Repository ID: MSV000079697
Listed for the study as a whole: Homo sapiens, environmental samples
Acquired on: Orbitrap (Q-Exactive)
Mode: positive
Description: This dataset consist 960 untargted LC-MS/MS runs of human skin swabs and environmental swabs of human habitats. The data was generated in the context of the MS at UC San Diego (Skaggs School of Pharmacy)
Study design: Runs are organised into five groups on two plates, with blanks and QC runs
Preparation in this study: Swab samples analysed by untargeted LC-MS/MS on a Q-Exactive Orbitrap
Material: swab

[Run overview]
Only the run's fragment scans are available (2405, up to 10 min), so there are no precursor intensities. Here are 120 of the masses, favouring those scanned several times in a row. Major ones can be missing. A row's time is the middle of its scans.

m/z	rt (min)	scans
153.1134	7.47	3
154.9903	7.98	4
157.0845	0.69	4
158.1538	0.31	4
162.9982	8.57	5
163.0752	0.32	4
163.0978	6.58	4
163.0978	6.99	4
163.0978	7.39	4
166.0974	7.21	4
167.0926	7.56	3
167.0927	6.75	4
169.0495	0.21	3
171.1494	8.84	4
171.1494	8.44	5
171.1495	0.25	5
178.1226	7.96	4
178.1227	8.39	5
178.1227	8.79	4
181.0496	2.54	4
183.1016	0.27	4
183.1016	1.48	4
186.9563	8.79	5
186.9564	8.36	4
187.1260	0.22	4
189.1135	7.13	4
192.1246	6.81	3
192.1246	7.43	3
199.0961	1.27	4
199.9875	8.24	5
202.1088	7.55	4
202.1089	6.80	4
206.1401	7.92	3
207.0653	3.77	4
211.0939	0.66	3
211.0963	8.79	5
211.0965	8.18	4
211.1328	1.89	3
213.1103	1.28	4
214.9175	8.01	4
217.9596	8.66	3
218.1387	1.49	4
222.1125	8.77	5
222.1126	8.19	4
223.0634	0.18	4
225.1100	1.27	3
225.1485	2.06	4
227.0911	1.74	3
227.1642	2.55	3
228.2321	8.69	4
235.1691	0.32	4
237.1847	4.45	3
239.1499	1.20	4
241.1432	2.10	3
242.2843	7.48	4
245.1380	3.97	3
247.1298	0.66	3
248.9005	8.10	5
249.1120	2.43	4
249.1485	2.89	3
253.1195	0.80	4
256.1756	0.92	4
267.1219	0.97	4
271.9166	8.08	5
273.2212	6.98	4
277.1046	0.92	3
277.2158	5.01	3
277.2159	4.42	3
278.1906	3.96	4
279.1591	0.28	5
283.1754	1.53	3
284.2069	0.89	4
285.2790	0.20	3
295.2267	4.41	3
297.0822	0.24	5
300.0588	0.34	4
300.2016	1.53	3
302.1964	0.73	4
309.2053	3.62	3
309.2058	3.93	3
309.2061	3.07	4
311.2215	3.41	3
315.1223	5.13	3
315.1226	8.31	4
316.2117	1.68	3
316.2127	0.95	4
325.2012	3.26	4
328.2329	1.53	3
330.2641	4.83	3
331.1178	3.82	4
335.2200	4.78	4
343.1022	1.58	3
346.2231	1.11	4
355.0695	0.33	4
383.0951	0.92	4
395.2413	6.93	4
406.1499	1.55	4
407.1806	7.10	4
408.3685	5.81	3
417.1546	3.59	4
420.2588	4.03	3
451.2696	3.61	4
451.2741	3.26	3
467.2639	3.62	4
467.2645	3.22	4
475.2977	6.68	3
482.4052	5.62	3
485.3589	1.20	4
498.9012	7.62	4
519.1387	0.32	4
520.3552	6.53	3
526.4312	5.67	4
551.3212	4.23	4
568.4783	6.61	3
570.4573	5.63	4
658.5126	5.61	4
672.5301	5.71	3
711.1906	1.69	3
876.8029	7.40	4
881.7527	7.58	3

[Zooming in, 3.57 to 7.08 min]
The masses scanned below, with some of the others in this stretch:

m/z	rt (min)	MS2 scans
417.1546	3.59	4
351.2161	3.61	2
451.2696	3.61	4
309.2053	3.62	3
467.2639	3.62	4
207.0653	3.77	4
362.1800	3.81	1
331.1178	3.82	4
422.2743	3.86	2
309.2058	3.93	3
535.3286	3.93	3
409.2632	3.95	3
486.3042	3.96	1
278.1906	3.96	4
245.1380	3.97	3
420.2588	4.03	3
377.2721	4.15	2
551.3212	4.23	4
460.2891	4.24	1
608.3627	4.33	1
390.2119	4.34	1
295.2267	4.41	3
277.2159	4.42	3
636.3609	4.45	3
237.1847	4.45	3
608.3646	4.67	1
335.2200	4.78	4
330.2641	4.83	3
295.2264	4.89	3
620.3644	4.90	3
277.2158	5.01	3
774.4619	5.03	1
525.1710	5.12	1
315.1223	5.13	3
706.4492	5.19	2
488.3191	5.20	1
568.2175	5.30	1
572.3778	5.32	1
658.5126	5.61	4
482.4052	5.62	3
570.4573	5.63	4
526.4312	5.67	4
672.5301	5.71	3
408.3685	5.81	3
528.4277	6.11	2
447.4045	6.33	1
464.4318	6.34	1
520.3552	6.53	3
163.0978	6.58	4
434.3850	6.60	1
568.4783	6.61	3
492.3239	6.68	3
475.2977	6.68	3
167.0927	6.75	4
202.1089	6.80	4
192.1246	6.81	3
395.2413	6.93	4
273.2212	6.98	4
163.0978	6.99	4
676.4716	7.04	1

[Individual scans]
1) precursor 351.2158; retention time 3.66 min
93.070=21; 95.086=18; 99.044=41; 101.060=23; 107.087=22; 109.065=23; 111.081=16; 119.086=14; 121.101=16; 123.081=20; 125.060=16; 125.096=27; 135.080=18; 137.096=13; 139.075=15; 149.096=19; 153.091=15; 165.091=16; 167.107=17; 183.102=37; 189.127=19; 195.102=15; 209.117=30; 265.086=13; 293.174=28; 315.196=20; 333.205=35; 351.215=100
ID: The ion is C20H31O5+. Estimated probability 1.00.
Assigned peaks: 351.215: precursor; 333.205: C20H29O4+ loss of H2O; 315.196: C20H27O3+ loss of 2 H2O; 293.174: C17H25O4+ loss of C3H6O; 209.117: C12H17O3+; 195.102: C11H15O3+; 189.127: C13H17O+; 183.102: C10H15O3+; 167.107: C10H15O2+; 165.091: C10H13O2+; 153.091: C9H13O2+; 149.096: C10H13O+; 139.075: C8H11O2+; 137.096: C9H13O+; 125.060: C7H9O2+; 119.086: C9H11+; 111.081: C7H11O+; 109.065: C7H9O+; 101.060: C5H9O2+; 99.044: C5H7O2+; 95.086: C7H11+; 93.070: C7H9+

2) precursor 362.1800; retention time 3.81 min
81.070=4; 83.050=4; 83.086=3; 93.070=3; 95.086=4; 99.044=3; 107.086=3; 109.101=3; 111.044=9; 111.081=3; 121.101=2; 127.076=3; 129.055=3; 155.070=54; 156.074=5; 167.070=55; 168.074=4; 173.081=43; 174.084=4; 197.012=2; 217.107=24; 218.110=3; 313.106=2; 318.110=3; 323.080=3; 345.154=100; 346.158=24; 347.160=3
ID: C16H28NO8+; most likely C16H24O8 as [M+NH4]+. No structure assigned. Estimated probability 0.99.
Possible structures for C16H24O8 [M+NH4]+ (probability): 1,4,11,14-tetraoxacycloicosane-5,10,15,20-tetrone, O=C1CCCCC(=O)OCCOC(=O)CCCCC(=O)OCCO1: 20%; CC1CC(=O)OC(C)CC(=O)OC(C)CC(=O)OC(C)CC(=O)O1: 5%; not listed: 75%
Assigned peaks: 345.154: C16H25O8+ loss of NH3; 217.107: C10H17O5+; 173.081: C8H13O4+; 167.070: C9H11O3+; 155.070: C8H11O3+; 111.044: C6H7O2+; 83.050: C5H7O+

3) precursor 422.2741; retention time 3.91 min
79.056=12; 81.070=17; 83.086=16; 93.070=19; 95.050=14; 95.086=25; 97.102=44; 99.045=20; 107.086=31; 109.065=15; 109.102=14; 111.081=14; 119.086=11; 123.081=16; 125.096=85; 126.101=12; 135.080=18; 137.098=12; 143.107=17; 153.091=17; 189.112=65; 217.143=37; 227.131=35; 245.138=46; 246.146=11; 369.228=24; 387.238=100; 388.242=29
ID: The ion is C20H40NO8+. Estimated probability 1.00. Class: Fatty Acyls.
Assigned peaks: 387.238: C20H35O7+ loss of H2O + NH3; 369.228: C20H33O6+ loss of 2 H2O + NH3; 245.138: C12H21O5+; 227.131: C15H17NO+•; 217.143: C11H21O4+; 189.112: C9H17O4+; 153.091: C9H13O2+; 143.107: C8H15O2+; 119.086: C9H11+; 111.081: C7H11O+; 109.102: C8H13+; 109.065: C7H9O+; 107.086: C8H11+; 99.045: C5H7O2+; 97.102: C7H13+; 95.086: C7H11+; 95.050: C6H7O+; 93.070: C7H9+; 83.086: C6H11+; 81.070: C6H9+

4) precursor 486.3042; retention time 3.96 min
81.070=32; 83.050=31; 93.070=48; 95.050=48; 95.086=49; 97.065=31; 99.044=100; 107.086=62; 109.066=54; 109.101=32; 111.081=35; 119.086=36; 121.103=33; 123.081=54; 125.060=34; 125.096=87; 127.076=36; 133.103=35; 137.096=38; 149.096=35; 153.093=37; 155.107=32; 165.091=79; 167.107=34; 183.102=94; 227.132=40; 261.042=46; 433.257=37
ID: The ion is C25H44NO8+. Estimated probability 0.96.
Assigned peaks: 433.257: C25H37O6+ loss of 2 H2O + NH3; 227.132: C15H17NO+•; 183.102: C10H15O3+; 167.107: C10H15O2+; 165.091: C10H13O2+; 155.107: C9H15O2+; 149.096: C10H13O+; 137.096: C9H13O+; 127.076: C7H11O2+; 125.060: C7H9O2+; 119.086: C9H11+; 111.081: C7H11O+; 109.101: C8H13+; 107.086: C8H11+; 99.044: C5H7O2+; 97.065: C6H9O+; 95.086: C7H11+; 95.050: C6H7O+; 93.070: C7H9+; 83.050: C5H7O+; 81.070: C6H9+

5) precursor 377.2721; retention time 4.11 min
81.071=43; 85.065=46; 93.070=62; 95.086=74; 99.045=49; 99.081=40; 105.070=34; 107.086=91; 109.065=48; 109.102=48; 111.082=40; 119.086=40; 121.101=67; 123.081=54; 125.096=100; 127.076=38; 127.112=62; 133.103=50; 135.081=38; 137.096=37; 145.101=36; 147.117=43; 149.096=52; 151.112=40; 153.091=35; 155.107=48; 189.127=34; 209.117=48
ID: Level 4: C20H41O4S+.
Assigned peaks: 189.127: C13H17O+; 155.107: C9H15O2+; 153.091: C9H13O2+; 151.112: C10H15O+; 149.096: C10H13O+; 147.117: C11H15+; 145.101: C11H13+; 137.096: C9H13O+; 127.112: C8H15O+; 127.076: C7H11O2+; 119.086: C9H11+; 109.102: C8H13+; 109.065: C7H9O+; 107.086: C8H11+; 105.070: C8H9+; 99.081: C6H11O+; 99.045: C5H7O2+; 95.086: C7H11+; 93.070: C7H9+; 85.065: C5H9O+; 81.071: C6H9+

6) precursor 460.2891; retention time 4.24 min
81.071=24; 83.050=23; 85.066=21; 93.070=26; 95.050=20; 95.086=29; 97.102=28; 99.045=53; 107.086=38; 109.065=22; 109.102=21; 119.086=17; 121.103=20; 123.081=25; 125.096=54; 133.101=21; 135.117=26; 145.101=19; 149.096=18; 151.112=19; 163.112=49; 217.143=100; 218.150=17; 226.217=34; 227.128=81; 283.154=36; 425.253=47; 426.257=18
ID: The ion is C23H42NO8+. Estimated probability 1.00.
Assigned peaks: 425.253: C23H37O7+ loss of H2O + NH3; 283.154: C15H23O5+; 227.128: C12H19O4+; 226.217: C14H28NO+; 217.143: C11H21O4+; 163.112: C11H15O+; 151.112: C10H15O+; 149.096: C10H13O+; 145.101: C11H13+; 135.117: C10H15+; 133.101: C10H13+; 119.086: C9H11+; 109.102: C8H13+; 109.065: C7H9O+; 107.086: C8H11+; 99.045: C5H7O2+; 97.102: C7H13+; 95.086: C7H11+; 95.050: C6H7O+; 93.070: C7H9+; 83.050: C5H7O+; 81.071: C6H9+

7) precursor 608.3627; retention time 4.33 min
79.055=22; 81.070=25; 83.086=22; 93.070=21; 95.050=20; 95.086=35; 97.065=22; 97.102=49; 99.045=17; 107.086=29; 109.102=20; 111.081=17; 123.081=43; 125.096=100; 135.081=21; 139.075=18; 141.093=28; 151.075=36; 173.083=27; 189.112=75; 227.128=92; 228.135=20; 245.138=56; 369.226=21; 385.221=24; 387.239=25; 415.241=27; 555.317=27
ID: The ion is C29H54NO12+. Estimated probability 0.96.
Assigned peaks: 555.317: C29H47O10+ loss of 2 H2O + NH3; 387.239: C20H35O7+; 369.226: C20H33O6+; 245.138: C12H21O5+; 227.128: C12H19O4+; 189.112: C9H17O4+; 173.083: C11H11NO+•; 151.075: C9H11O2+; 139.075: C8H11O2+; 111.081: C7H11O+; 109.102: C8H13+; 107.086: C8H11+; 99.045: C5H7O2+; 97.102: C7H13+; 97.065: C6H9O+; 95.086: C7H11+; 95.050: C6H7O+; 93.070: C7H9+; 83.086: C6H11+; 81.070: C6H9+; 79.055: C6H7+

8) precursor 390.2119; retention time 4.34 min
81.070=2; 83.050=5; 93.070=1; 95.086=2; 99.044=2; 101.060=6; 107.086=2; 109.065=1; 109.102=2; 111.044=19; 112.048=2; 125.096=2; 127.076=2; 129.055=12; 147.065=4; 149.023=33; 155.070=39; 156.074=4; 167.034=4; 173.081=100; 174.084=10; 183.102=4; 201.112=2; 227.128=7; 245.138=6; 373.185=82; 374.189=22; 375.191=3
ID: C18H32NO8+; most likely C18H28O8 as [M+NH4]+. No structure assigned. Estimated probability 0.95.
Assigned peaks: 373.185: C18H29O8+ loss of NH3; 245.138: C12H21O5+; 227.128: C12H19O4+; 183.102: C10H15O3+; 173.081: C8H13O4+; 155.070: C8H11O3+; 149.023: C8H5O3+; 147.065: C6H11O4+; 129.055: C6H9O3+; 111.044: C6H7O2+; 101.060: C5H9O2+; 83.050: C5H7O+

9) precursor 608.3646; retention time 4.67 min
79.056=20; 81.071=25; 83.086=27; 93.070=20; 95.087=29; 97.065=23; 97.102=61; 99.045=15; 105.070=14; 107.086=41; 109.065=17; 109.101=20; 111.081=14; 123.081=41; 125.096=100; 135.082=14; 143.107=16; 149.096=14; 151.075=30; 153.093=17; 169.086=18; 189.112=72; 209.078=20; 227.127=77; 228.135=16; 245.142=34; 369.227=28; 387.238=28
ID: The ion is C29H54NO12+. Estimated probability 0.96.
Assigned peaks: 387.238: C20H35O7+; 369.227: C20H33O6+; 245.142: C15H19NO2+•; 227.127: C12H19O4+; 189.112: C9H17O4+; 169.086: C9H13O3+; 151.075: C9H11O2+; 149.096: C10H13O+; 143.107: C8H15O2+; 111.081: C7H11O+; 109.101: C8H13+; 109.065: C7H9O+; 107.086: C8H11+; 105.070: C8H9+; 99.045: C5H7O2+; 97.102: C7H13+; 97.065: C6H9O+; 93.070: C7H9+; 83.086: C6H11+; 81.071: C6H9+

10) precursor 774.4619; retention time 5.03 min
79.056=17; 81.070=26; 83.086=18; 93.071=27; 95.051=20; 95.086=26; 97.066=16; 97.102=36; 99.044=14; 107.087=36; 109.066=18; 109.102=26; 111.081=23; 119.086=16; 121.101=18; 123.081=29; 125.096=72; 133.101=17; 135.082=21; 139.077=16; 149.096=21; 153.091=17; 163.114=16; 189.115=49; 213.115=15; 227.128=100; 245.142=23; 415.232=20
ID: By mass alone: 149.096 C10H13O+, 133.101 C10H13+, 119.086 C9H11+, 111.081 C7H11O+, 109.102 C8H13+, 99.044 C5H7O2+, 97.102 C7H13+, 95.086 C7H11+, 83.086 C6H11+, 81.070 C6H9+.

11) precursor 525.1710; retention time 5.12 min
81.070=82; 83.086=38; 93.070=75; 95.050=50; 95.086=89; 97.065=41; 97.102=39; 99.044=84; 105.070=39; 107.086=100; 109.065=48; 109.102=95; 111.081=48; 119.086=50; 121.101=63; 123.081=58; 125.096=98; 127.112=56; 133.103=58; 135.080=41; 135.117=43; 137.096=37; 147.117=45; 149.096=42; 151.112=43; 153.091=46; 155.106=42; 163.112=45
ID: Level 4: C23H34O11 | [M+K]+.
Assigned peaks: 163.112: C11H15O+; 155.106: C9H15O2+; 153.091: C9H13O2+; 151.112: C10H15O+; 149.096: C10H13O+; 147.117: C11H15+; 137.096: C9H13O+; 135.117: C10H15+; 127.112: C8H15O+; 119.086: C9H11+; 111.081: C7H11O+; 109.102: C8H13+; 109.065: C7H9O+; 107.086: C8H11+; 105.070: C8H9+; 99.044: C5H7O2+; 97.102: C7H13+; 97.065: C6H9O+; 95.086: C7H11+; 95.050: C6H7O+; 93.070: C7H9+; 83.086: C6H11+; 81.070: C6H9+

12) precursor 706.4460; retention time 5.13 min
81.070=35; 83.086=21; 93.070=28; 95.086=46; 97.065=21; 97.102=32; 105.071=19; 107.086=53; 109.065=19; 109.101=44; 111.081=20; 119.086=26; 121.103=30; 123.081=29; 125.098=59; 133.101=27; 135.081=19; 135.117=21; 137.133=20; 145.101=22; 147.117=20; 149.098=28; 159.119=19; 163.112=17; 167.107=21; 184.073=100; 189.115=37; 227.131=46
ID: Formula only (level 4): ion C39H65NO8P+; adduct uncertain.
Assigned peaks: 227.131: C15H17NO+•; 189.115: C12H15NO+•; 184.073: C5H15NO4P+; 167.107: C10H15O2+; 163.112: C11H15O+; 147.117: C11H15+; 145.101: C11H13+; 137.133: C10H17+; 135.117: C10H15+; 133.101: C10H13+; 119.086: C9H11+; 111.081: C7H11O+; 109.101: C8H13+; 109.065: C7H9O+; 107.086: C8H11+; 97.102: C7H13+; 97.065: C6H9O+; 95.086: C7H11+; 93.070: C7H9+; 83.086: C6H11+; 81.070: C6H9+

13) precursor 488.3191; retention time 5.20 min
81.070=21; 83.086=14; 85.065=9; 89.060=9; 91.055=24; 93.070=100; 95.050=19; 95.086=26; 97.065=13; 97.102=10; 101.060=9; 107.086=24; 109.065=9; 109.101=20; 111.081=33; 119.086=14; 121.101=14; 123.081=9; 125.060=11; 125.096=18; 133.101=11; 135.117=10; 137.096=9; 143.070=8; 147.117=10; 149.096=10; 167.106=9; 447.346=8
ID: Ranked ion formulas (unconfirmed): C29H46NO3S+ 0.58. Top candidate: [M+H]+ of C29H45NO3S. Under C29H46NO3S+: fragments: 167.106 C10H15O2+, 149.096 C10H13O+, 147.117 C11H15+, 143.070 C7H11O3+, 137.096 C9H13O+, 135.117 C10H15+, 133.101 C10H13+, 125.060 C7H9O2+, 119.086 C9H11+, 111.081 C7H11O+, 109.101 C8H13+, 109.065 C7H9O+, 107.086 C8H11+, 101.060 C5H9O2+, 97.102 C7H13+, 97.065 C6H9O+, 95.086 C7H11+, 95.050 C6H7O+, 93.070 C7H9+, 91.055 C7H7+, 85.065 C5H9O+, 83.086 C6H11+, 81.070 C6H9+.

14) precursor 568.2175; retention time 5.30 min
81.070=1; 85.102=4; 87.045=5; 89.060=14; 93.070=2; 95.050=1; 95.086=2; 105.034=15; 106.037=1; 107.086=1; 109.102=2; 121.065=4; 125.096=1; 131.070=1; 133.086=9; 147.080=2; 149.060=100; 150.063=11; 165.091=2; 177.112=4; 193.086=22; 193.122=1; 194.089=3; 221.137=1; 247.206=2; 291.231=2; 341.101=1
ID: C30H34NO10+; most likely C30H30O10 as [M+NH4]+. No structure assigned. Estimated probability 0.90.
Possible structures for C30H30O10 [M+NH4]+ (probability): O=C(OCCOCCOC(=O)c1ccccc1C(=O)OCCOCCOC(=O)c1ccccc1)c1ccccc1 (in silico): 18%; not listed: 82%
Assigned peaks: 193.086: C11H13O3+; 149.060: C9H9O2+; 133.086: C6H13O3+; 121.065: C8H9O+; 105.034: C7H5O+; 89.060: C4H9O2+; 87.045: C4H7O2+

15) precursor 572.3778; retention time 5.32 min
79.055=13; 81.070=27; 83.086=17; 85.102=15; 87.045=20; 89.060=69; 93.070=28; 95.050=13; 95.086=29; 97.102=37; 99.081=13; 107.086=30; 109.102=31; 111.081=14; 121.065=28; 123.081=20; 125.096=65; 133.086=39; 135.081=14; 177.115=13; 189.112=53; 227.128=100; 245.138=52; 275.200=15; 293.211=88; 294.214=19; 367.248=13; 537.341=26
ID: Best ion formula, uncertain: C30H54NO9+. The call may need more than this one scan. Estimated probability 0.68.
Assigned peaks: 537.341: C30H49O8+ loss of H2O + NH3; 367.248: C21H35O5+; 293.211: C18H29O3+; 275.200: C18H27O2+; 245.138: C12H21O5+; 227.128: C12H19O4+; 189.112: C9H17O4+; 177.115: C11H15NO+•; 133.086: C6H13O3+; 121.065: C8H9O+; 111.081: C7H11O+; 109.102: C8H13+; 107.086: C8H11+; 99.081: C6H11O+; 97.102: C7H13+; 95.086: C7H11+; 95.050: C6H7O+; 93.070: C7H9+; 89.060: C4H9O2+; 87.045: C4H7O2+; 85.102: C6H13+; 83.086: C6H11+; 81.070: C6H9+; 79.055: C6H7+

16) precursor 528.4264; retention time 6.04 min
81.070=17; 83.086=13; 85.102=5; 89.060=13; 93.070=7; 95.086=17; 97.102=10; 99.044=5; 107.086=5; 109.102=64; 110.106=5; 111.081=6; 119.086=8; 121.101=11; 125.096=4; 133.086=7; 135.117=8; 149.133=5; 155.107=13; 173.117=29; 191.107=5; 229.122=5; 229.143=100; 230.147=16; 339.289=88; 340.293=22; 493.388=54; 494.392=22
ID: C30H58NO6+; most likely C30H54O6 as [M+NH4]+. No structure assigned. Estimated probability 0.97. Class: Glycerolipids.
Assigned peaks: 493.388: C30H53O5+ loss of H2O + NH3; 339.289: C21H39O3+; 229.143: C12H21O4+; 229.122: C15H17O2+; 191.107: C12H15O2+; 173.117: C9H17O3+; 155.107: C9H15O2+; 149.133: C11H17+; 135.117: C10H15+; 119.086: C9H11+; 111.081: C7H11O+; 109.102: C8H13+; 107.086: C8H11+; 99.044: C5H7O2+; 97.102: C7H13+; 95.086: C7H11+; 93.070: C7H9+; 85.102: C6H13+; 83.086: C6H11+; 81.070: C6H9+

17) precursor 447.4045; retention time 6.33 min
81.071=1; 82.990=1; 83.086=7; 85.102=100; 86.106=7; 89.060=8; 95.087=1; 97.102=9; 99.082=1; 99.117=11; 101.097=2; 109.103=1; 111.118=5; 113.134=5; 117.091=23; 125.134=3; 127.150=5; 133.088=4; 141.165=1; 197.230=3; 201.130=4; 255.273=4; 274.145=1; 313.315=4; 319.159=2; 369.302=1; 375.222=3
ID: Tentatively 2-[2-[2-(2-octadecoxyethoxy)ethoxy]ethoxy]ethanol, CCCCCCCCCCCCCCCCCCOCCOCCOCCOCCO or a related isomer (C26H54O5, [M+H]+). Estimated probability 0.51. Class: Organooxygen compounds.
Possible structures for C26H54O5 [M+H]+ (probability): 2-[2-[2-(2-octadecoxyethoxy)ethoxy]ethoxy]ethanol, CCCCCCCCCCCCCCCCCCOCCOCCOCCOCCO: 24%; 1-[2-[2-[2-(2-ethoxyethoxy)ethoxy]ethoxy]ethoxy]hexadecane, CCCCCCCCCCCCCCCCOCCOCCOCCOCCOCC: 5%; CCCCCCCCCCCCCCOCC(C)OCC(C)OCC(C)OCC(C)O (in silico): 4%; not listed: 67%
Assigned peaks: 117.091: C6H13O2+; 99.117: C7H15+; 97.102: C7H13+; 85.102: C6H13+; 83.086: C6H11+

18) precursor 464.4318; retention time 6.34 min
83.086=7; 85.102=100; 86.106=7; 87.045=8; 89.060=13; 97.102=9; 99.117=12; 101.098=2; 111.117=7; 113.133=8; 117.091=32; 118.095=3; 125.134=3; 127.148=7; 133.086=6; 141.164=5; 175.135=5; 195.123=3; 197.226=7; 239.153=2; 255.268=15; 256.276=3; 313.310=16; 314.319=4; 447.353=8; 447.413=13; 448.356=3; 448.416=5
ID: Elutes with scan 17, and the two masses fit one molecule, C26H54O5, as [M+H]+ there and [M+NH4]+ here. That would make the ion C26H58NO5+.
Possible structures for C26H54O5 [M+NH4]+ (probability): CCCCCCCCCCCCCCOCC(C)OCC(C)OCC(C)OCC(C)O (in silico): 19%; not listed: 81%
Assigned peaks: 255.268: C17H35O+; 197.226: C14H29+; 141.164: C10H21+; 127.148: C9H19+; 117.091: C6H13O2+; 113.133: C8H17+; 111.117: C8H15+; 99.117: C7H15+; 97.102: C7H13+; 87.045: C4H7O2+; 85.102: C6H13+; 83.086: C6H11+

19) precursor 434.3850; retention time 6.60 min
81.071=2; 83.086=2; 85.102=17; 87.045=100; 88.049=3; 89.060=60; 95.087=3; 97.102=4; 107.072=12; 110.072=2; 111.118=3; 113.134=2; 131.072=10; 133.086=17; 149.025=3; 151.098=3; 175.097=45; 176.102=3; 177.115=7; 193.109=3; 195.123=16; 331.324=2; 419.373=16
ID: C24H52NO5+; most likely C24H48O5 as [M+NH4]+. No structure assigned. Estimated probability 0.83.
Possible structures for C24H48O5 [M+NH4]+ (probability): 2-[2-(2-hexadecoxyethoxy)ethoxy]ethyl acetate, CCCCCCCCCCCCCCCCOCCOCCOCCOC(C)=O: 41%; not listed: 59%
Assigned peaks: 195.123: C8H19O5+; 175.097: C8H15O4+; 87.045: C4H7O2+; 85.102: C6H13+

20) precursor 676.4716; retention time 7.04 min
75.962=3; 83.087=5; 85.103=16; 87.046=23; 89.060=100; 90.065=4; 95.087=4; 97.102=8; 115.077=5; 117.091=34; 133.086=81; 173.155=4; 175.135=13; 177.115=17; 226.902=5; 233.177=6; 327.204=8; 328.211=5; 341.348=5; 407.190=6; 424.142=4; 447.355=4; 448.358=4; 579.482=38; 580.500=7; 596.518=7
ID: By mass alone: 133.086 C6H13O3+, 117.091 C6H13O2+, 89.060 C4H9O2+. Possible markers: 133.086 (polyethylene glycol unit), 89.060 (polyethylene glycol unit).

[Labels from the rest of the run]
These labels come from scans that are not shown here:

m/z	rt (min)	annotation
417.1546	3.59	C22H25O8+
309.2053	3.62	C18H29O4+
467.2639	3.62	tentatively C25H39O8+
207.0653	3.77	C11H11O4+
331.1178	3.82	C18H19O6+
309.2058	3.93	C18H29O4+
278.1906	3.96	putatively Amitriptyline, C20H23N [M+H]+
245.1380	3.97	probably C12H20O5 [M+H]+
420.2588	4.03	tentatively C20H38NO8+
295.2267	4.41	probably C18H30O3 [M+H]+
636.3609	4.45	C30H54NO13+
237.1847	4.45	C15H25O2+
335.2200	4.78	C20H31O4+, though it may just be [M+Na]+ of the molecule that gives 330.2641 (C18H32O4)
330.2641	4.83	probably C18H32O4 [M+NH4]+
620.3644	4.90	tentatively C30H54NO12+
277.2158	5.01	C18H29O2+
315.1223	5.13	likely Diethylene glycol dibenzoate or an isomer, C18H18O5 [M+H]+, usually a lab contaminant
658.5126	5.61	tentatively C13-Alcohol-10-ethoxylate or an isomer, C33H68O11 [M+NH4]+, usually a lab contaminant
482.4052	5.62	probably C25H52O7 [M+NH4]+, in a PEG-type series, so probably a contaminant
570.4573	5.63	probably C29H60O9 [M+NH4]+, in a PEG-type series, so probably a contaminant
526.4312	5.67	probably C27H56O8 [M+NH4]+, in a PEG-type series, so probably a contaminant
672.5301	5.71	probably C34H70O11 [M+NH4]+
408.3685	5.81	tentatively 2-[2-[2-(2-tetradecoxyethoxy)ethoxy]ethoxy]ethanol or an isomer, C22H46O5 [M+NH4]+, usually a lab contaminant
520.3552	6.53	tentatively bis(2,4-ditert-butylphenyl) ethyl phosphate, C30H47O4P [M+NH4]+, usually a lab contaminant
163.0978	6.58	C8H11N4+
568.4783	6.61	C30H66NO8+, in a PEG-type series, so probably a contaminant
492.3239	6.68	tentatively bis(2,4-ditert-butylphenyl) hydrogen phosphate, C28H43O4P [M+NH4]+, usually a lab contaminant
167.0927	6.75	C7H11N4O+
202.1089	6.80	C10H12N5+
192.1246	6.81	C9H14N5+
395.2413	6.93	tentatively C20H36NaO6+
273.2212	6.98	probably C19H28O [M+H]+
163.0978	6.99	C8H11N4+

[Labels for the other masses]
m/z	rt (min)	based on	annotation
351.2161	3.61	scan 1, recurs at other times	C20H31O5+ (perhaps background, or a peak's tail)
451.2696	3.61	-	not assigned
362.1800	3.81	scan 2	probably C16H24O8 [M+NH4]+
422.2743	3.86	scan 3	C20H40NO8+
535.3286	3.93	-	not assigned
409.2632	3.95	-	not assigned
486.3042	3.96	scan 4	C25H44NO8+
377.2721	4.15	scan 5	C20H41O4S+
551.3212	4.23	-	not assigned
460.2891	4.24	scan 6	C23H42NO8+
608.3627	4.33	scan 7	C29H54NO12+
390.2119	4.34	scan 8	probably C18H28O8 [M+NH4]+
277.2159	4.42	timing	probably [M+H-H2O]+ of the molecule that gives 295.2267 (C18H30O3)
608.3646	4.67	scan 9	C29H54NO12+
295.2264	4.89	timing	probably [M+H-H2O]+ of the molecule that gives 330.2641 (C18H32O4)
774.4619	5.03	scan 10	not assigned
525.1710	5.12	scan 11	probably C23H34O11 [M+K]+
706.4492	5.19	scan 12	C39H65NO8P+
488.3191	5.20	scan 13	not assigned
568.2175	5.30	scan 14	probably C30H30O10 [M+NH4]+
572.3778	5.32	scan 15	tentatively C30H54NO9+
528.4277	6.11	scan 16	probably C30H54O6 [M+NH4]+
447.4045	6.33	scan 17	tentatively 2-[2-[2-(2-octadecoxyethoxy)ethoxy]ethoxy]ethanol or an isomer, C26H54O5 [M+H]+, usually a lab contaminant
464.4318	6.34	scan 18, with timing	probably [M+NH4]+ of the molecule that gives 447.4045 (C26H54O5), usually a lab contaminant
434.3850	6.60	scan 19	probably C24H48O5 [M+NH4]+
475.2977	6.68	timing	probably [M+H]+ of the molecule that gives 492.3239 (C28H43O4P), usually a lab contaminant
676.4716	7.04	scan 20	not assigned

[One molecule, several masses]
- At 4.41 min, 2 masses probably come from one molecule, C18H30O3: 295.2267 [M+H]+ and 277.2159 [M+H-H2O]+.
- At 4.83 min, 2 masses probably come from one molecule, C18H32O4: 330.2641 [M+NH4]+ and 295.2264 [M+H-H2O]+.
- At 6.33 min, 2 masses probably come from one molecule, tentatively 2-[2-[2-(2-octadecoxyethoxy)ethoxy]ethoxy]ethanol or an isomer (C26H54O5), usually a lab contaminant: 447.4045 [M+H]+ and 464.4318 [M+NH4]+.
- At 6.68 min, 2 masses probably come from one molecule, tentatively bis(2,4-ditert-butylphenyl) hydrogen phosphate (C28H43O4P), usually a lab contaminant: 492.3239 [M+NH4]+ and 475.2977 [M+H]+.